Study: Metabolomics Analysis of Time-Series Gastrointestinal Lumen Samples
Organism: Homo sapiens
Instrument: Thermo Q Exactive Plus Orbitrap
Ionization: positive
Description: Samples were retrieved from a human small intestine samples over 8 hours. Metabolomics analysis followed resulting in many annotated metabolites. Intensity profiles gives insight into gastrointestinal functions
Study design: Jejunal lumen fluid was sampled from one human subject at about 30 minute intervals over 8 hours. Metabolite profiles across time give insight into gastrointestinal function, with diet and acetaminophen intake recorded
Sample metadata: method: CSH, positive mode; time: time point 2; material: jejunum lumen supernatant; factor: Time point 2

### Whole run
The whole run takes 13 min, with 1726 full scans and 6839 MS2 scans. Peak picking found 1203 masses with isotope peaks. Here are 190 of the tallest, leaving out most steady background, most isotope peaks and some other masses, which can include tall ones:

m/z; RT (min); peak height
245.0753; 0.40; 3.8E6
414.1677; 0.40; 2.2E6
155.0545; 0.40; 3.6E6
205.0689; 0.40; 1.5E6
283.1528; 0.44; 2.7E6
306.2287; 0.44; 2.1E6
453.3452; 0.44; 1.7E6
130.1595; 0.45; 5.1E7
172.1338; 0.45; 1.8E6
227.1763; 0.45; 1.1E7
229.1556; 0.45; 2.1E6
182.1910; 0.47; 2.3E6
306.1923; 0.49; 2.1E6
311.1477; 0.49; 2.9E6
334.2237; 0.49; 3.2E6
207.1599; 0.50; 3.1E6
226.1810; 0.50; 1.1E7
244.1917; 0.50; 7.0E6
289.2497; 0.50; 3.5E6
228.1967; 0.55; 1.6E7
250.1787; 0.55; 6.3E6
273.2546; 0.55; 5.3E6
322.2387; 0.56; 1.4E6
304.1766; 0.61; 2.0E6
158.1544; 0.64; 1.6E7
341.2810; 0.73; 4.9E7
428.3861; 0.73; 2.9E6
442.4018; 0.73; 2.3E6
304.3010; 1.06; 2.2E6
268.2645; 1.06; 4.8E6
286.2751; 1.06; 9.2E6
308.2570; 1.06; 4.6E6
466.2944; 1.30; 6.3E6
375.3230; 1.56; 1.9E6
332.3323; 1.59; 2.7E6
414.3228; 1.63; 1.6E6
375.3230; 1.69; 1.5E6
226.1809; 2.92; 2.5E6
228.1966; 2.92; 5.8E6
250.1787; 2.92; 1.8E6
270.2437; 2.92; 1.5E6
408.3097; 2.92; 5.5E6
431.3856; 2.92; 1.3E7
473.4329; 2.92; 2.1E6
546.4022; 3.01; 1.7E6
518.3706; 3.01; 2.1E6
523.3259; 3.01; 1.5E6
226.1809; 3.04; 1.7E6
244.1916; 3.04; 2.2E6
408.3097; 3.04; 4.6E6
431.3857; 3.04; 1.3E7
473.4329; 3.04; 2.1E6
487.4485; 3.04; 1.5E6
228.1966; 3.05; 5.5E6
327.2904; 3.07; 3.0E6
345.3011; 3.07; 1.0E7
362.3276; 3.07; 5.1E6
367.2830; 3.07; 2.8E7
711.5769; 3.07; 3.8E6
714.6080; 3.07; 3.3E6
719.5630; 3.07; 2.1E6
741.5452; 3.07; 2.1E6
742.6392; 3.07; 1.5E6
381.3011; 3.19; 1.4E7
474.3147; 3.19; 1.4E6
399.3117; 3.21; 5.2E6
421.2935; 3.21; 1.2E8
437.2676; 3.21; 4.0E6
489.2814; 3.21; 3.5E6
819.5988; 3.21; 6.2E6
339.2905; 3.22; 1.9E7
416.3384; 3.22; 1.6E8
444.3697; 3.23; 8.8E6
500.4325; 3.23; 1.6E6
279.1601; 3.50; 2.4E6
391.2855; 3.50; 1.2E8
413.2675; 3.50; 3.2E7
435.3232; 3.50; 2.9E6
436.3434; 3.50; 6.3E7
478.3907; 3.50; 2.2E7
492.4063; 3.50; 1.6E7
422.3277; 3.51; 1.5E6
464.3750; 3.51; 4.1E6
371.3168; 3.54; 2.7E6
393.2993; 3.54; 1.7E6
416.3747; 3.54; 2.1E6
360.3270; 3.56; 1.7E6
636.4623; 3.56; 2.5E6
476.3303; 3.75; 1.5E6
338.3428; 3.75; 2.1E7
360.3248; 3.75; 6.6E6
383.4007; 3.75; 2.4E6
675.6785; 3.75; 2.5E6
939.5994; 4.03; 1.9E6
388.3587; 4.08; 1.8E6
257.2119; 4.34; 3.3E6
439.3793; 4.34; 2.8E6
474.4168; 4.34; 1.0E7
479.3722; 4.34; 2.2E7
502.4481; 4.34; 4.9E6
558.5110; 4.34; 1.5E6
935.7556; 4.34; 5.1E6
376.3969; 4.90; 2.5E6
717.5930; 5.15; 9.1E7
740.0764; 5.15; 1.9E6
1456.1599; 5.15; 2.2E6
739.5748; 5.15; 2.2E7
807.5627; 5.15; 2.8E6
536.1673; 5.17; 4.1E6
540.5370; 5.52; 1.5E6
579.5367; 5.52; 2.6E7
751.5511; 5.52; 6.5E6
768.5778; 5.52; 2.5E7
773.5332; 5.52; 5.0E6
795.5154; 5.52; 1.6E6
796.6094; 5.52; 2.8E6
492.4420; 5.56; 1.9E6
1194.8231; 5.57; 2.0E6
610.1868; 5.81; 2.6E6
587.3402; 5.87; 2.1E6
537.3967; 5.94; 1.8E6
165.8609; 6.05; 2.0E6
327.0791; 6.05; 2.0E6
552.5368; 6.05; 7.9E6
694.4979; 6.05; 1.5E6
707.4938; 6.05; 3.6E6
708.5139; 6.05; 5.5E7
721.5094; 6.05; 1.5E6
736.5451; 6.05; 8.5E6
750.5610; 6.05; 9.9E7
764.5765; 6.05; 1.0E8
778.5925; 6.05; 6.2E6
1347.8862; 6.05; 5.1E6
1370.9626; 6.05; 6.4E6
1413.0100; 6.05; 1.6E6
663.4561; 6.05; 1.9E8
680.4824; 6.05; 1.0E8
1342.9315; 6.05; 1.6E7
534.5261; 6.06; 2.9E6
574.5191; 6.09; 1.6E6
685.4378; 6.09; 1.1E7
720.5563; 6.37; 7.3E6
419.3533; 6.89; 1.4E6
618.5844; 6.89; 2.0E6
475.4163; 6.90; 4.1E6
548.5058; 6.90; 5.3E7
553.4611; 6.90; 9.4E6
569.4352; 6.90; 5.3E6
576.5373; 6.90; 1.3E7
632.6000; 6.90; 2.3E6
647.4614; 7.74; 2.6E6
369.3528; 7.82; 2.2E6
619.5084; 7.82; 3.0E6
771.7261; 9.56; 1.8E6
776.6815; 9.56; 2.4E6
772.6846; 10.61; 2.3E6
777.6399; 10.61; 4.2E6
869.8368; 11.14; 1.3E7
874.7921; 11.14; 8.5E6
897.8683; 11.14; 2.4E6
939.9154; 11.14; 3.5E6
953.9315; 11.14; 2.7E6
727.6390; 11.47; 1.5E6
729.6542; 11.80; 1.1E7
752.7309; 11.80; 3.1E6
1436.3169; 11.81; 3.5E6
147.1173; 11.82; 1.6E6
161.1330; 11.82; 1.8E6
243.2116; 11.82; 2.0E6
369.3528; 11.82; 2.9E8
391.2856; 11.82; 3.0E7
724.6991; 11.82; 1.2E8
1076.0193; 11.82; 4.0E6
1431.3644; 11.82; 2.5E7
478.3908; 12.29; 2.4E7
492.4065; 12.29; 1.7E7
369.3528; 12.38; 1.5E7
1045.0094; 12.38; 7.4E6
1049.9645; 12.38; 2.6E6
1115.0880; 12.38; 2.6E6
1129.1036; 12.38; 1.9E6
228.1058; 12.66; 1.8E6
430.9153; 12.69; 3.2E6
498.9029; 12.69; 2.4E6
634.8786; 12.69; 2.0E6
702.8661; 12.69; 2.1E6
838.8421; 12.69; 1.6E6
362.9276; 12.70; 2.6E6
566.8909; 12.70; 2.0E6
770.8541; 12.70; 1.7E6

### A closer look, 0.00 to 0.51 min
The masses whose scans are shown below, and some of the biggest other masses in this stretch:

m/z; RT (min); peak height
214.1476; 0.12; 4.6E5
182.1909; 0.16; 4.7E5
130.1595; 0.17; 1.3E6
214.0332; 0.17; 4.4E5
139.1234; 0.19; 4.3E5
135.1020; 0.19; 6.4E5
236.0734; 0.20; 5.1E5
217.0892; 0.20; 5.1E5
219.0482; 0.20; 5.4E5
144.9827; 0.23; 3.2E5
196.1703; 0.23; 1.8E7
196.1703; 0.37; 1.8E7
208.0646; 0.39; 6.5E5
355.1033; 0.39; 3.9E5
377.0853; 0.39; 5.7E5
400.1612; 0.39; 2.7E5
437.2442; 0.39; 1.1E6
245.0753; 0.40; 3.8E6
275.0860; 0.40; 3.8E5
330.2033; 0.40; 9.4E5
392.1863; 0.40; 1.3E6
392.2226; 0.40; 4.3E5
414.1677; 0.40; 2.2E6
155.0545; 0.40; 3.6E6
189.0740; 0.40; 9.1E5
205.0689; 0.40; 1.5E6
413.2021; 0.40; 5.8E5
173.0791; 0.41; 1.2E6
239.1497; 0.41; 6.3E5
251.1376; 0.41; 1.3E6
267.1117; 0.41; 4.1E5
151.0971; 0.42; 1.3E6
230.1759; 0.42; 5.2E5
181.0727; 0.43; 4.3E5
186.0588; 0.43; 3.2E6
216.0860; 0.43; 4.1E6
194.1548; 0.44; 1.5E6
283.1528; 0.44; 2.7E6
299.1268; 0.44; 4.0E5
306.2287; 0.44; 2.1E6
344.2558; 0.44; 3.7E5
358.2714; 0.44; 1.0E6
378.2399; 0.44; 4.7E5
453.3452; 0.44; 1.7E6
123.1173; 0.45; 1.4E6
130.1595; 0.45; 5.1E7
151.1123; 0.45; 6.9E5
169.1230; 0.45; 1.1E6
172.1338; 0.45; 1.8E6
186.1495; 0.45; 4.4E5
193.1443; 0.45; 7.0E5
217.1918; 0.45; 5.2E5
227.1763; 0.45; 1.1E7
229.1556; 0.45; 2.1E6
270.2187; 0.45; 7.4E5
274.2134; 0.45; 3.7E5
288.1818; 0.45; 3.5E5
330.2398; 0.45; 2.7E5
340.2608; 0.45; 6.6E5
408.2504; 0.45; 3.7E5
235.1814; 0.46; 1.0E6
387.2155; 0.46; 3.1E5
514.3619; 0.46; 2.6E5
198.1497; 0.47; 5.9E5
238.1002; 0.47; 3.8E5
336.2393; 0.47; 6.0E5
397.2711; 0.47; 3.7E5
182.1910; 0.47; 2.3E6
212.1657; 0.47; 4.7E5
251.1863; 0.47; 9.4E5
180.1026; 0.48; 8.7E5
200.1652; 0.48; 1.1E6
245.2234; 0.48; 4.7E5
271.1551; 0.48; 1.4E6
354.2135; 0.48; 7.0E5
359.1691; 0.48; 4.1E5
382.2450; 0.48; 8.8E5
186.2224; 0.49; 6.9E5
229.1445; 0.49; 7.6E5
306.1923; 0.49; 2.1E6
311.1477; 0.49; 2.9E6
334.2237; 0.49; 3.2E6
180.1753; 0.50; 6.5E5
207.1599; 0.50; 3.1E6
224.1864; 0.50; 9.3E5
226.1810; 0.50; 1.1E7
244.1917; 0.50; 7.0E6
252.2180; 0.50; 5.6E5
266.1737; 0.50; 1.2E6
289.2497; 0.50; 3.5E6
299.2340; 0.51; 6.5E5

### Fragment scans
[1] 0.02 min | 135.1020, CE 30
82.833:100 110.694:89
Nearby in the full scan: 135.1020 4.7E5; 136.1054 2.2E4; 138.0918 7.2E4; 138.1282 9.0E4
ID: Ion formula C6H15O3+; adduct and structure open. This scan alone may not settle the call. Much of the strong signal is not assigned to this ion.

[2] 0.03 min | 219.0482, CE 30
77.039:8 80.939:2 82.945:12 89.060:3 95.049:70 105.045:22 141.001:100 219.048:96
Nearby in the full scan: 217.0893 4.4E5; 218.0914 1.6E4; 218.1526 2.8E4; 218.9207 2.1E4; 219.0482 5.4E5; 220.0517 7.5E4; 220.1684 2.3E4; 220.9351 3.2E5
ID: Ion formula C12H11O2S+; adduct and structure open. Estimated probability 1.00. Likely class: Benzene and substituted derivatives.
Annotated peaks:
  77.039 C6H5+ loss of C6H6O2S
  95.049 C6H7O+ loss of C6H4OS
  141.001 C6H5O2S+ loss of C6H6
  219.048 C12H11O2S+ precursor

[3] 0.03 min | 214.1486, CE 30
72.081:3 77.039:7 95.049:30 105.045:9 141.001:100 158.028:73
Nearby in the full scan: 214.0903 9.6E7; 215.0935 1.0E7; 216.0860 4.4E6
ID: Formula: undetermined. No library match. The spectrum may be mixed.

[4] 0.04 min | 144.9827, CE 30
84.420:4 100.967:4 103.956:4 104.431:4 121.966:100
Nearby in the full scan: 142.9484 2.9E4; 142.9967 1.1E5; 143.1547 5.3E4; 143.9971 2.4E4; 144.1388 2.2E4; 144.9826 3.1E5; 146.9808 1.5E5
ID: Likely inorganic or metal-containing ion. This scan alone may not settle the call. Estimated probability 0.78.

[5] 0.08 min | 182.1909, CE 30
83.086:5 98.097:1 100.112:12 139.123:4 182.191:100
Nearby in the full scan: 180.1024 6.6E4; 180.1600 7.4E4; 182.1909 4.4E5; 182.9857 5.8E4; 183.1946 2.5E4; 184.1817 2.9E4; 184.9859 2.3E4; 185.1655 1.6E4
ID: Ion formula C12H24N+; adduct and structure open. Estimated probability 1.00.
Annotated peaks:
  83.086 C6H11+ loss of C6H13N
  98.097 C6H12N+ loss of C6H12
  100.112 C6H14N+ loss of C6H10
  182.191 C12H24N+ precursor

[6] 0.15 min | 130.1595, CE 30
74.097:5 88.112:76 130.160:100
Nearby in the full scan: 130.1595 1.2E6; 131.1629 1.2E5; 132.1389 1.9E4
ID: Ion formula C8H20N+; adduct and structure open. Estimated probability 1.00.
Annotated peaks:
  74.097 C4H12N+ loss of C4H8
  88.112 C5H14N+ loss of C3H6
  130.160 C8H20N+ precursor

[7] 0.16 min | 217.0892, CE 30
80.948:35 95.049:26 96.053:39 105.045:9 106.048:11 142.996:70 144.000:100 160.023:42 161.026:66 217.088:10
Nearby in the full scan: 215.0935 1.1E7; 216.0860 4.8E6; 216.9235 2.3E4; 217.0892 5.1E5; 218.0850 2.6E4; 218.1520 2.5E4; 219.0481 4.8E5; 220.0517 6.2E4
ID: Mass differences fit C4H8 to 161.026. Fragments with one fitting formula: 95.049 C6H7O+. Formula: undetermined. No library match.

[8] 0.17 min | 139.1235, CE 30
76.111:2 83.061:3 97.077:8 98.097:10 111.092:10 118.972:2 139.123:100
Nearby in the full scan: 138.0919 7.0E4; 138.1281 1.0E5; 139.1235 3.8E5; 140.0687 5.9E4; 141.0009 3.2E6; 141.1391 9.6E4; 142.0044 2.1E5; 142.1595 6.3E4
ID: Ion formula C8H15N2+; adduct and structure open. Estimated probability 1.00.
Annotated peaks:
  83.061 C4H7N2+ loss of C4H8
  97.077 C5H9N2+ loss of C3H6
  98.097 C6H12N+ loss of C2H3N
  111.092 C6H11N2+ loss of C2H4
  139.123 C8H15N2+ precursor

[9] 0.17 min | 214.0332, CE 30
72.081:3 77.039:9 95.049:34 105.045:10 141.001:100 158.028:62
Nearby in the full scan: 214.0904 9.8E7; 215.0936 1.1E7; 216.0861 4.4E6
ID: Formula: undetermined. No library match. The spectrum may be mixed.

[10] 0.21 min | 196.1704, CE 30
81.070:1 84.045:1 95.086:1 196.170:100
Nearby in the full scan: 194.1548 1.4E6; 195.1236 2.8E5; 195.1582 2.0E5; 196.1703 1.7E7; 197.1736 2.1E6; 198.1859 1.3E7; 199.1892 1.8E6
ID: Ion formula C12H22NO+; adduct and structure open. Estimated probability 1.00.
Annotated peaks:
  81.070 C6H9+ loss of C6H13NO
  84.045 C4H6NO+ loss of C8H16
  95.086 C7H11+ loss of C5H11NO
  196.170 C12H22NO+ precursor

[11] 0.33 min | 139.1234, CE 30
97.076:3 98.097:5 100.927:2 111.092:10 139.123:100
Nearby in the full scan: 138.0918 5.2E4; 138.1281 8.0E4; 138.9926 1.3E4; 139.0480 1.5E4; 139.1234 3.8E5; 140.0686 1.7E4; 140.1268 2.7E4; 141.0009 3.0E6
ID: Ion formula C8H15N2+; adduct and structure open. Estimated probability 1.00.
Annotated peaks:
  97.076 C5H9N2+ loss of C3H6
  98.097 C6H12N+ loss of C2H3N
  111.092 C6H11N2+ loss of C2H4
  139.123 C8H15N2+ precursor

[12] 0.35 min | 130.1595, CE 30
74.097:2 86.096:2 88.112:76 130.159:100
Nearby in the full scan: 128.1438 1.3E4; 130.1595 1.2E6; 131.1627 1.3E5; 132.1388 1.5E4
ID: Ion formula C8H20N+; adduct and structure open. Estimated probability 1.00. Likely class: Organonitrogen compounds.
Annotated peaks:
  88.112 C5H14N+ loss of C3H6
  130.159 C8H20N+ precursor

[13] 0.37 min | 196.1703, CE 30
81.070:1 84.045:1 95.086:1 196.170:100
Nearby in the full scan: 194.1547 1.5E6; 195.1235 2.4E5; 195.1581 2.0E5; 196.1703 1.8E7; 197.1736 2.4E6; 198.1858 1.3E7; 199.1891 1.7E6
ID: Ion formula C12H22NO+; adduct and structure open. Estimated probability 1.00.
Annotated peaks:
  81.070 C6H9+ loss of C6H13NO
  84.045 C4H6NO+ loss of C8H16
  95.086 C7H11+ loss of C5H11NO
  196.170 C12H22NO+ precursor

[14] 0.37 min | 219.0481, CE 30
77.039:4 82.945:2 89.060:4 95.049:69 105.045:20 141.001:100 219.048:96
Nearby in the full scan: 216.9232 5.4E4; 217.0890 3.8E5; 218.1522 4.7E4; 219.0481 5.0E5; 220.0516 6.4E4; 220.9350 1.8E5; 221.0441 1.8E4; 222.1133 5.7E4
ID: Ion formula C12H11O2S+; adduct and structure open. Estimated probability 1.00.
Annotated peaks:
  95.049 C6H7O+ loss of C6H4OS
  141.001 C6H5O2S+ loss of C6H6
  219.048 C12H11O2S+ precursor

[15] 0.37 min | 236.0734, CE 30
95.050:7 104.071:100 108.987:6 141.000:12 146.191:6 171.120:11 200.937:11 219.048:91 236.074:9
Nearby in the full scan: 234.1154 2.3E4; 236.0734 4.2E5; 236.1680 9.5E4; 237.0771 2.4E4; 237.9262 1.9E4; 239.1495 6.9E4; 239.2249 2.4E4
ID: Mass differences fit NH3 to 219.048. Fragments with one fitting formula: 104.071 C4H10NO2+, 95.050 C6H7O+. Formula: undetermined. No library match.

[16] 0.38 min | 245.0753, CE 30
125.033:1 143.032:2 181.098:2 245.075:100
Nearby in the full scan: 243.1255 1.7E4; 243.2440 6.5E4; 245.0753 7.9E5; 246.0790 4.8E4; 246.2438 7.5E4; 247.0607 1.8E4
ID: Ion formula C7H14N2NaO6+; adduct and structure open. Estimated probability 0.96.
Annotated peaks:
  125.033 C3H6N2NaO2+ loss of C4H8O4
  143.032 C4H8NaO4+ loss of C3H6N2O2
  245.075 C7H14N2NaO6+ precursor

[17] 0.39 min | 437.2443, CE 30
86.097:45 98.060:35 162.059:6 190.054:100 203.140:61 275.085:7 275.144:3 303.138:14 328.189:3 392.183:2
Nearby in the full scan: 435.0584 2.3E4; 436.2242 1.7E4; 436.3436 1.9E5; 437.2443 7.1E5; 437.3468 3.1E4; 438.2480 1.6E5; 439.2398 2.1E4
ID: Fragments with one fitting formula: 98.060 C5H8NO+, 86.097 C5H12N+. Often a marker: 86.097 (leucine or isoleucine immonium); isomers are possible. Formula candidates: C18H37N4O6S+, score 0.29. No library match.

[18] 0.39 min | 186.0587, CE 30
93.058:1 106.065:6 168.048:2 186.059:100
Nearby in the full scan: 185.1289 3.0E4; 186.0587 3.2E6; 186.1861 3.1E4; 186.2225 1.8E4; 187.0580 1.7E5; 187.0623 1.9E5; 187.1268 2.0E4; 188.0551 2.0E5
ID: Tentative composition C8H12NO2S+. The call may need more than this one scan. Estimated probability 0.68.
Annotated peaks:
  93.058 C6H7N+•
  106.065 C7H8N+ loss of CH4O2S
  168.048 C8H10NOS+ loss of H2O
  186.059 C8H12NO2S+ precursor

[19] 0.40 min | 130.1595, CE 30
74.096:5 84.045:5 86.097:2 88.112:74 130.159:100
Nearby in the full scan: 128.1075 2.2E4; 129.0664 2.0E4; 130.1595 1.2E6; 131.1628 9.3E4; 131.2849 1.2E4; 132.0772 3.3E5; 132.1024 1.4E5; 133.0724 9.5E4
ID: Ion formula C8H20N+; adduct and structure open. Estimated probability 1.00. Likely class: Organonitrogen compounds.
Annotated peaks:
  74.096 C4H12N+ loss of C4H8
  88.112 C5H14N+ loss of C3H6
  130.159 C8H20N+ precursor

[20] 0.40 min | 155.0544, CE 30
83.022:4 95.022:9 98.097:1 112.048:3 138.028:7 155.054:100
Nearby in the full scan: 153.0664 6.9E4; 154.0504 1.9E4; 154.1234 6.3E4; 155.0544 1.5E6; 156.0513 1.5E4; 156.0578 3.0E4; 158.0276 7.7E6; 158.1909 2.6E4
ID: Likely methylenediurea, NC(=O)NCNC(N)=O (C3H8N4O2, [M+Na]+). Estimated probability 0.77. Likely class: Organic carbonic acids and derivatives.
Annotated peaks:
  95.022 C2H4N2NaO+ loss of CH4N2O
  138.028 C3H5N3NaO2+ loss of NH3
  155.054 C3H8N4NaO2+ precursor
Possible structures for C3H8N4O2 [M+Na]+ (probability):
  77% methylenediurea, NC(=O)NCNC(N)=O
  23% not listed

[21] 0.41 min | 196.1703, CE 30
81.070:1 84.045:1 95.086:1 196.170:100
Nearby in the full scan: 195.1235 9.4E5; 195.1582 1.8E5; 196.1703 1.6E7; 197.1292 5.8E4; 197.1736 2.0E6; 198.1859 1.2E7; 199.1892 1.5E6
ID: Ion formula C12H22NO+; adduct and structure open. Estimated probability 1.00.
Annotated peaks:
  81.070 C6H9+ loss of C6H13NO
  84.045 C4H6NO+ loss of C8H16
  95.086 C7H11+ loss of C5H11NO
  196.170 C12H22NO+ precursor

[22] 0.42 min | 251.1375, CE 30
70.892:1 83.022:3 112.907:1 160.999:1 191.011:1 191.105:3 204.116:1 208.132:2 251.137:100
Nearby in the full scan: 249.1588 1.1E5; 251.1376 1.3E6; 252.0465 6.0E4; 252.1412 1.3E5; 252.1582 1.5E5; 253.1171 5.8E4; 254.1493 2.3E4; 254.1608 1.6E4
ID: Ion C11H20N2NaO3+, likely [M+Na]+ of C11H20N2O3; structure open. Estimated probability 0.95.
Annotated peaks:
  191.105 C10H16NaO2+ loss of CH4N2O
  208.132 C10H19NNaO2+ loss of HNCO
  251.137 C11H20N2NaO3+ precursor

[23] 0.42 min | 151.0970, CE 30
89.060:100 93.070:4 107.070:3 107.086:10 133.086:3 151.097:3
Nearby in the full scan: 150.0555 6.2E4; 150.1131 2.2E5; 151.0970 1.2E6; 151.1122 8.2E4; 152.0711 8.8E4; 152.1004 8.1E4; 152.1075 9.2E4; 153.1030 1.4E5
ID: Likely Triethylene glycol, OCCOCCOCCO (C6H14O4, [M+H]+). Estimated probability 0.80.
Annotated peaks:
  89.060 C4H9O2+ (piece *CCOCCO)
  151.097 C6H15O4+ precursor
Possible structures for C6H14O4 [M+H]+ (probability):
  80% Triethylene glycol, OCCOCCOCCO
  20% not listed

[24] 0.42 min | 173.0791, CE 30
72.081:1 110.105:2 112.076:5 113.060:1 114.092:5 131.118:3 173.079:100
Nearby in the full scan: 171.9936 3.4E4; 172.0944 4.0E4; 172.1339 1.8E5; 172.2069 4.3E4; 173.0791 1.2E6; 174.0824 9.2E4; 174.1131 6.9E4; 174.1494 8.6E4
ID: Appears at about the same time as scan 23, and the two masses fit one molecule, C6H14O4, as [M+H]+ there and [M+Na]+ here. That would make the ion C6H14NaO4+.

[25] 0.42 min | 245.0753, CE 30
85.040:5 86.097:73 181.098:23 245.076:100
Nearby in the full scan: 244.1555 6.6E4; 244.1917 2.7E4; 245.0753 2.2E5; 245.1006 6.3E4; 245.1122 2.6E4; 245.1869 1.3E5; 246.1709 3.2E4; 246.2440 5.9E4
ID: Ion formula C7H14N2NaO6+; adduct and structure open. This scan alone may not settle the call. Estimated probability 0.94. The spectrum may be mixed.
Annotated peaks:
  85.040 C3H5N2O+ loss of C4H9NaO5
  86.097 C5H12N+ loss of C2H2NNaO6
  245.076 C7H14N2NaO6+ precursor

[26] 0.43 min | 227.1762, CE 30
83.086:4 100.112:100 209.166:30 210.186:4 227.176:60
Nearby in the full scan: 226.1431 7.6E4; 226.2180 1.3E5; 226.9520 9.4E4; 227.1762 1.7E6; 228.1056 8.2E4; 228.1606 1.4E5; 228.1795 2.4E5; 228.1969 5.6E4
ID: Ion formula C12H23N2O2+; adduct and structure open. Estimated probability 1.00.
Annotated peaks:
  83.086 C6H11+ loss of C6H12N2O2
  100.112 C6H14N+ loss of C6H9NO2
  209.166 C12H21N2O+ loss of H2O
  227.176 C12H23N2O2+ precursor

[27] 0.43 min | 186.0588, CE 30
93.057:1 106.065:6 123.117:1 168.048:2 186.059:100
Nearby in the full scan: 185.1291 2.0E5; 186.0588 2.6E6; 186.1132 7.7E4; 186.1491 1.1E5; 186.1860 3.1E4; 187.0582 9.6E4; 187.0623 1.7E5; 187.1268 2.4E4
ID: Tentative composition C8H12NO2S+. The call may need more than this one scan. Estimated probability 0.84.
Annotated peaks:
  93.057 C6H7N+•
  106.065 C7H8N+ loss of CH4O2S
  168.048 C8H10NOS+ loss of H2O
  186.059 C8H12NO2S+ precursor

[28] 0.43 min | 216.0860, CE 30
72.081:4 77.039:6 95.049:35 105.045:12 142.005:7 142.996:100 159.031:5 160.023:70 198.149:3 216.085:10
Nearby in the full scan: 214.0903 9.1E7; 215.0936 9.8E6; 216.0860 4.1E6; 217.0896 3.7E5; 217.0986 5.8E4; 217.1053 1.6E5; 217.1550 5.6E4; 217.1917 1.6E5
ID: Mass differences fit C4H8 to 160.023. Fragments with one fitting formula: 105.045 C6H5N2+, 95.049 C6H7O+, 77.039 C6H5+. Formula: undetermined. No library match.

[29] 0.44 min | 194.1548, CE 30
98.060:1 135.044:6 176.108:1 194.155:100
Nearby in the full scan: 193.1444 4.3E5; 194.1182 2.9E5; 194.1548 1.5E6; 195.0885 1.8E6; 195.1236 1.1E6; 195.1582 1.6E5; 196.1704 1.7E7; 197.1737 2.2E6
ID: Tentative composition C12H20NO+. Another ion of the same compound would help confirm this.

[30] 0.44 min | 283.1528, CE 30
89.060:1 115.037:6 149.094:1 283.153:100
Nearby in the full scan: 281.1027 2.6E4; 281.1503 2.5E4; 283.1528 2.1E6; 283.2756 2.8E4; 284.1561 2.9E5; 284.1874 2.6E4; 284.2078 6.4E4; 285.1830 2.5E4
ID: Ion C13H24NaO5+, likely [M+Na]+ of C13H24O5; structure open. Estimated probability 0.97.
Annotated peaks:
  89.060 C4H9O2+ loss of C9H15NaO3
  115.037 C3H8NaO3+ loss of C10H16O2
  149.094 C8H14NaO+ loss of C5H10O4
  283.153 C13H24NaO5+ precursor

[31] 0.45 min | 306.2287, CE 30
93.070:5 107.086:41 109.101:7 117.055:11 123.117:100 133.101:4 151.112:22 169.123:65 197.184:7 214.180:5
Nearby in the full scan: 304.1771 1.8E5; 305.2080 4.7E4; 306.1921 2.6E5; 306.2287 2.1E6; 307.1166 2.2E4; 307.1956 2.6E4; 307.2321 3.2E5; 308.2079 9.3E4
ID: Formula candidates: C15H32NO5+, score 0.86. If C15H32NO5+: peaks explained: 214.180 C12H24NO2+, 151.112 C10H15O+, 133.101 C10H13+, 123.117 C9H15+, 117.055 C5H9O3+, 109.101 C8H13+, 107.086 C8H11+, 93.070 C7H9+. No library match.

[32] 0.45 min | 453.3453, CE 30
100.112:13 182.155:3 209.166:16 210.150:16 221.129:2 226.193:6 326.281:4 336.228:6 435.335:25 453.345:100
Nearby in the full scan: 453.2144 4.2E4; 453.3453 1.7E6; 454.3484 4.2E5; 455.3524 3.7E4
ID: Ion formula C24H45N4O4+; adduct and structure open. Estimated probability 1.00. Likely class: Lactams.
Annotated peaks:
  100.112 C6H14N+
  182.155 C11H20NO+
  209.166 C12H21N2O+
  210.150 C12H20NO2+
  221.129 C12H17N2O2+
  226.193 C12H24N3O+
  326.281 C18H36N3O2+ loss of C6H9NO2
  336.228 C18H30N3O3+ loss of C6H15NO
  435.335 C24H43N4O3+ loss of H2O
  453.345 C24H45N4O4+ precursor

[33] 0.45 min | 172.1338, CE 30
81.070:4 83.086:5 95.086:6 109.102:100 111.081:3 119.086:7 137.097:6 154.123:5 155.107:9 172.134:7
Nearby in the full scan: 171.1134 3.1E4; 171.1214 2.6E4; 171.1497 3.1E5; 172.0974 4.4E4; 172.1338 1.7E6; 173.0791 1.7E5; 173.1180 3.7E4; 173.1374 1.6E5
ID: Ion C9H18NO2+, likely [M+NH4]+ of C9H14O2; structure open. Estimated probability 0.83.
Annotated peaks:
  81.070 C6H9+ loss of C3H9NO2
  83.086 C6H11+ loss of C3H7NO2
  95.086 C7H11+ loss of C2H7NO2
  109.102 C8H13+ loss of CH5NO2
  119.086 C9H11+ loss of 2 H2O + NH3
  137.097 C9H13O+ loss of H2O + NH3
  154.123 C9H16NO+ loss of H2O
  155.107 C9H15O2+ loss of NH3
  172.134 C9H18NO2+ precursor

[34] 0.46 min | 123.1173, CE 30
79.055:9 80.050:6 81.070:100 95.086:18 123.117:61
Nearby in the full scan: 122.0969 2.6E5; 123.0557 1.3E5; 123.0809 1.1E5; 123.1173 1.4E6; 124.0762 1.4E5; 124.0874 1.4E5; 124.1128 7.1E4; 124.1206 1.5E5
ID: Ion formula C9H15+; adduct and structure open. Estimated probability 1.00.
Annotated peaks:
  79.055 C6H7+ loss of C3H8
  81.070 C6H9+ loss of C3H6
  95.086 C7H11+ loss of C2H4
  123.117 C9H15+ precursor

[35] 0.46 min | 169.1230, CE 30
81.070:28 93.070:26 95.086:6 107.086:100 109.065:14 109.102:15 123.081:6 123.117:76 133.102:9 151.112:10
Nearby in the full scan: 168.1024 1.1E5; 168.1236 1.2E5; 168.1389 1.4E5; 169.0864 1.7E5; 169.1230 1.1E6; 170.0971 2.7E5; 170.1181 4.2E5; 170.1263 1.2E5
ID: Ion formula C10H17O2+; adduct and structure open. Estimated probability 1.00.
Annotated peaks:
  81.070 C6H9+ loss of C4H8O2
  93.070 C7H9+ loss of C3H8O2
  95.086 C7H11+ loss of C3H6O2
  107.086 C8H11+ loss of C2H6O2
  109.065 C7H9O+ loss of C3H8O
  109.102 C8H13+ loss of C2H4O2
  123.081 C8H11O+ loss of C2H6O
  123.117 C9H15+ loss of CH2O2
  133.102 C10H13+ loss of 2 H2O
  151.112 C10H15O+ loss of H2O

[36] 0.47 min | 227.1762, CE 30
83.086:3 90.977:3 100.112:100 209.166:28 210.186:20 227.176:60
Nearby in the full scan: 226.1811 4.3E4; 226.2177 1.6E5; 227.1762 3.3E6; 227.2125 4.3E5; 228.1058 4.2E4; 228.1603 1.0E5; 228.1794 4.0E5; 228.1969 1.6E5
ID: Ion formula C12H23N2O2+; adduct and structure open. Estimated probability 1.00.
Annotated peaks:
  100.112 C6H14N+ loss of C6H9NO2
  209.166 C12H21N2O+ loss of H2O
  227.176 C12H23N2O2+ precursor

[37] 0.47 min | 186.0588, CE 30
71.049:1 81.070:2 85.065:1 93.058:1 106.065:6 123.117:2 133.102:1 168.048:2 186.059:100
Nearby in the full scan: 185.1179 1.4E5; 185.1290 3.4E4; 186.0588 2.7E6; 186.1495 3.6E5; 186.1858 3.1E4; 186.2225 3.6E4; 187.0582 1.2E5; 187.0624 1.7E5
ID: Tentative composition C8H12NO2S+. The call may need more than this one scan. Estimated probability 0.75.
Annotated peaks:
  71.049 C4H7O+ loss of C4H5NOS
  81.070 C6H9+ loss of C2H3NO2S
  85.065 C5H9O+ loss of C3H3NOS
  93.058 C6H7N+•
  106.065 C7H8N+ loss of CH4O2S
  168.048 C8H10NOS+ loss of H2O
  186.059 C8H12NO2S+ precursor

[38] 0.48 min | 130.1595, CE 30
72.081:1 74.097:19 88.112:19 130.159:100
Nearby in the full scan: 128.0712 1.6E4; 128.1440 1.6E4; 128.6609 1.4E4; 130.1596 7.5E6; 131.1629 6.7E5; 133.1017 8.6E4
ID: Ion formula C8H20N+; adduct and structure open. Estimated probability 1.00.
Annotated peaks:
  72.081 C4H10N+ loss of C4H10
  74.097 C4H12N+ loss of C4H8
  88.112 C5H14N+ loss of C3H6
  130.159 C8H20N+ precursor

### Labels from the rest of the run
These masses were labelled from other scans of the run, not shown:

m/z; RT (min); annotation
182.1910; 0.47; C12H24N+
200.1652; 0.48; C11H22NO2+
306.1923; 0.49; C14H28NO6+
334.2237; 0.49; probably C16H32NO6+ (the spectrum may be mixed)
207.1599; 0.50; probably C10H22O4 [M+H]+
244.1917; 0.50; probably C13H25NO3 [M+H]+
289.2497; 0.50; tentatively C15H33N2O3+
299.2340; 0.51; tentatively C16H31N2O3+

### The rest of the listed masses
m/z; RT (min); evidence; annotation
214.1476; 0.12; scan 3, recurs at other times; unassigned (perhaps background, or a peak's tail)
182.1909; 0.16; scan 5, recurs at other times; C12H24N+ (perhaps background, or a peak's tail)
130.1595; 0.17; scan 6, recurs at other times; C8H20N+ (perhaps background, or a peak's tail)
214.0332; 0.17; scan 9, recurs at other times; unassigned (perhaps background, or a peak's tail)
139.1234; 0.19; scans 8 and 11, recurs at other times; C8H15N2+ (perhaps background, or a peak's tail)
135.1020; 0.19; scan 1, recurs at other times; probably C6H15O3+ (the spectrum may be mixed) (perhaps background, or a peak's tail)
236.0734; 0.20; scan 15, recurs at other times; unassigned (perhaps background, or a peak's tail)
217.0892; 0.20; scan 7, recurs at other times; unassigned (perhaps background, or a peak's tail)
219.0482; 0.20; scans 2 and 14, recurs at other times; C12H11O2S+ (perhaps background, or a peak's tail)
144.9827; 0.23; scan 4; probably an inorganic or metal-containing ion
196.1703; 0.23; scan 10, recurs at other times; C12H22NO+ (perhaps background, or a peak's tail)
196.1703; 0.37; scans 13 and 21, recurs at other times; C12H22NO+ (perhaps background, or a peak's tail)
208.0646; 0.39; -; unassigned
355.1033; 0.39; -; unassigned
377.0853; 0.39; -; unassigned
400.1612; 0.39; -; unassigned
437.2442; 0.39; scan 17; unassigned
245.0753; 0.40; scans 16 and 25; C7H14N2NaO6+
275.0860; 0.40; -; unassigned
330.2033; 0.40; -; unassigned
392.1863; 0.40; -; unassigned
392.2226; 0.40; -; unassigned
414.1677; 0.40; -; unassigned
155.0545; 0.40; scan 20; likely methylenediurea, C3H8N4O2 [M+Na]+
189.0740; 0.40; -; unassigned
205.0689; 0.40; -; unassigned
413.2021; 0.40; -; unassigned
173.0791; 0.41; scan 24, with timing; probably [M+Na]+ of the molecule that gives 151.0971 (likely Triethylene glycol), usually a lab contaminant
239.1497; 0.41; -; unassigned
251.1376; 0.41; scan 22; probably C11H20N2O3 [M+Na]+
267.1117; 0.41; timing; probably [M+K]+ of the molecule that gives 251.1376 (C11H20N2O3)
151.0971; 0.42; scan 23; likely Triethylene glycol, C6H14O4 [M+H]+, usually a lab contaminant
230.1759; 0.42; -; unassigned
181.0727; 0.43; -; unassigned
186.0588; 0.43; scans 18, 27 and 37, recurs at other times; tentatively C8H12NO2S+ (perhaps background, or a peak's tail)
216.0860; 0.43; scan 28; unassigned
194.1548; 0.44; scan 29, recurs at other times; tentatively C12H20NO+ (perhaps background, or a peak's tail)
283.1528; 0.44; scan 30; probably C13H24O5 [M+Na]+
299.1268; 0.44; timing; probably [M+K]+ of the molecule that gives 283.1528 (C13H24O5)
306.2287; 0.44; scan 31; unassigned
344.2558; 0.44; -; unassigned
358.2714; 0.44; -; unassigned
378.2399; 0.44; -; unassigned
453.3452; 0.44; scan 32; C24H45N4O4+
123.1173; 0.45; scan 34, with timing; C9H15+, probably an in-source fragment of the molecule that gives 169.1230 (C10H16O2)
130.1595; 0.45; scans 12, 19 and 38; C8H20N+
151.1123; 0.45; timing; probably [M+H-H2O]+ of the molecule that gives 169.1230 (C10H16O2)
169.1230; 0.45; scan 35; C10H17O2+, which with 186.1495, 151.1123 and 123.1173 fits [M+H]+ of C10H16O2
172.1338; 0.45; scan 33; probably C9H14O2 [M+NH4]+
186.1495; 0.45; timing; probably [M+NH4]+ of the molecule that gives 169.1230 (C10H16O2)
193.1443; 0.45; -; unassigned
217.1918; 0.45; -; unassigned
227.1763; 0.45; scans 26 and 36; C12H23N2O2+
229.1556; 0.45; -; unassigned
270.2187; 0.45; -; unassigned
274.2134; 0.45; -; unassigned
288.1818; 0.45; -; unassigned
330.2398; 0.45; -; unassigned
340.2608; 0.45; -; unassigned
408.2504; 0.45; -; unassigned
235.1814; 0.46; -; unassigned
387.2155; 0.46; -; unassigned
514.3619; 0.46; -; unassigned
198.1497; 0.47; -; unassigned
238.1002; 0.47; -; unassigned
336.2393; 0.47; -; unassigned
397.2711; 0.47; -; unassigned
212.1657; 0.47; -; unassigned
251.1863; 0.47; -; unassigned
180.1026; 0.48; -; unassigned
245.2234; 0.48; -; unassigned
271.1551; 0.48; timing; probably [M+H-H2O]+ of the molecule that gives 306.1923 (C14H24O6)
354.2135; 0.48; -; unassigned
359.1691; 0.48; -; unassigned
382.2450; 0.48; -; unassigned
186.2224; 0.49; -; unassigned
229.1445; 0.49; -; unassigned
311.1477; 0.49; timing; probably [M+Na]+ of the molecule that gives 306.1923 (C14H24O6)
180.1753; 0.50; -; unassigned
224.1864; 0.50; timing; probably [M+NH4]+ of the molecule that gives 207.1599 (C10H22O4)
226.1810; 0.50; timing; probably [M+H-H2O]+ of the molecule that gives 244.1917 (C13H25NO3)
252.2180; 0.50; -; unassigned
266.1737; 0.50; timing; probably [M+Na]+ of the molecule that gives 244.1917 (C13H25NO3)

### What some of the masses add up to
- At 0.41 min, 2 masses probably come from one molecule, C11H20N2O3: 251.1376 [M+Na]+ and 267.1117 [M+K]+.
- At 0.42 min, 2 masses probably come from one molecule, likely Triethylene glycol (C6H14O4), usually a lab contaminant: 151.0971 [M+H]+ and 173.0791 [M+Na]+.
- At 0.44 min, 2 masses probably come from one molecule, C13H24O5: 283.1528 [M+Na]+ and 299.1268 [M+K]+.
- At 0.45 min, 4 masses probably come from one molecule, C10H16O2: 169.1230 [M+H]+, 186.1495 [M+NH4]+, 151.1123 [M+H-H2O]+ and 123.1173 fragment.
- At 0.49 min, 3 masses probably come from one molecule, C14H24O6: 306.1923 [M+NH4]+, 311.1477 [M+Na]+ and 271.1551 [M+H-H2O]+.
- At 0.50 min, 3 masses probably come from one molecule, C13H25NO3: 244.1917 [M+H]+, 266.1737 [M+Na]+ and 226.1810 [M+H-H2O]+.
- At 0.50 min, 2 masses probably come from one molecule, C10H22O4: 207.1599 [M+H]+ and 224.1864 [M+NH4]+.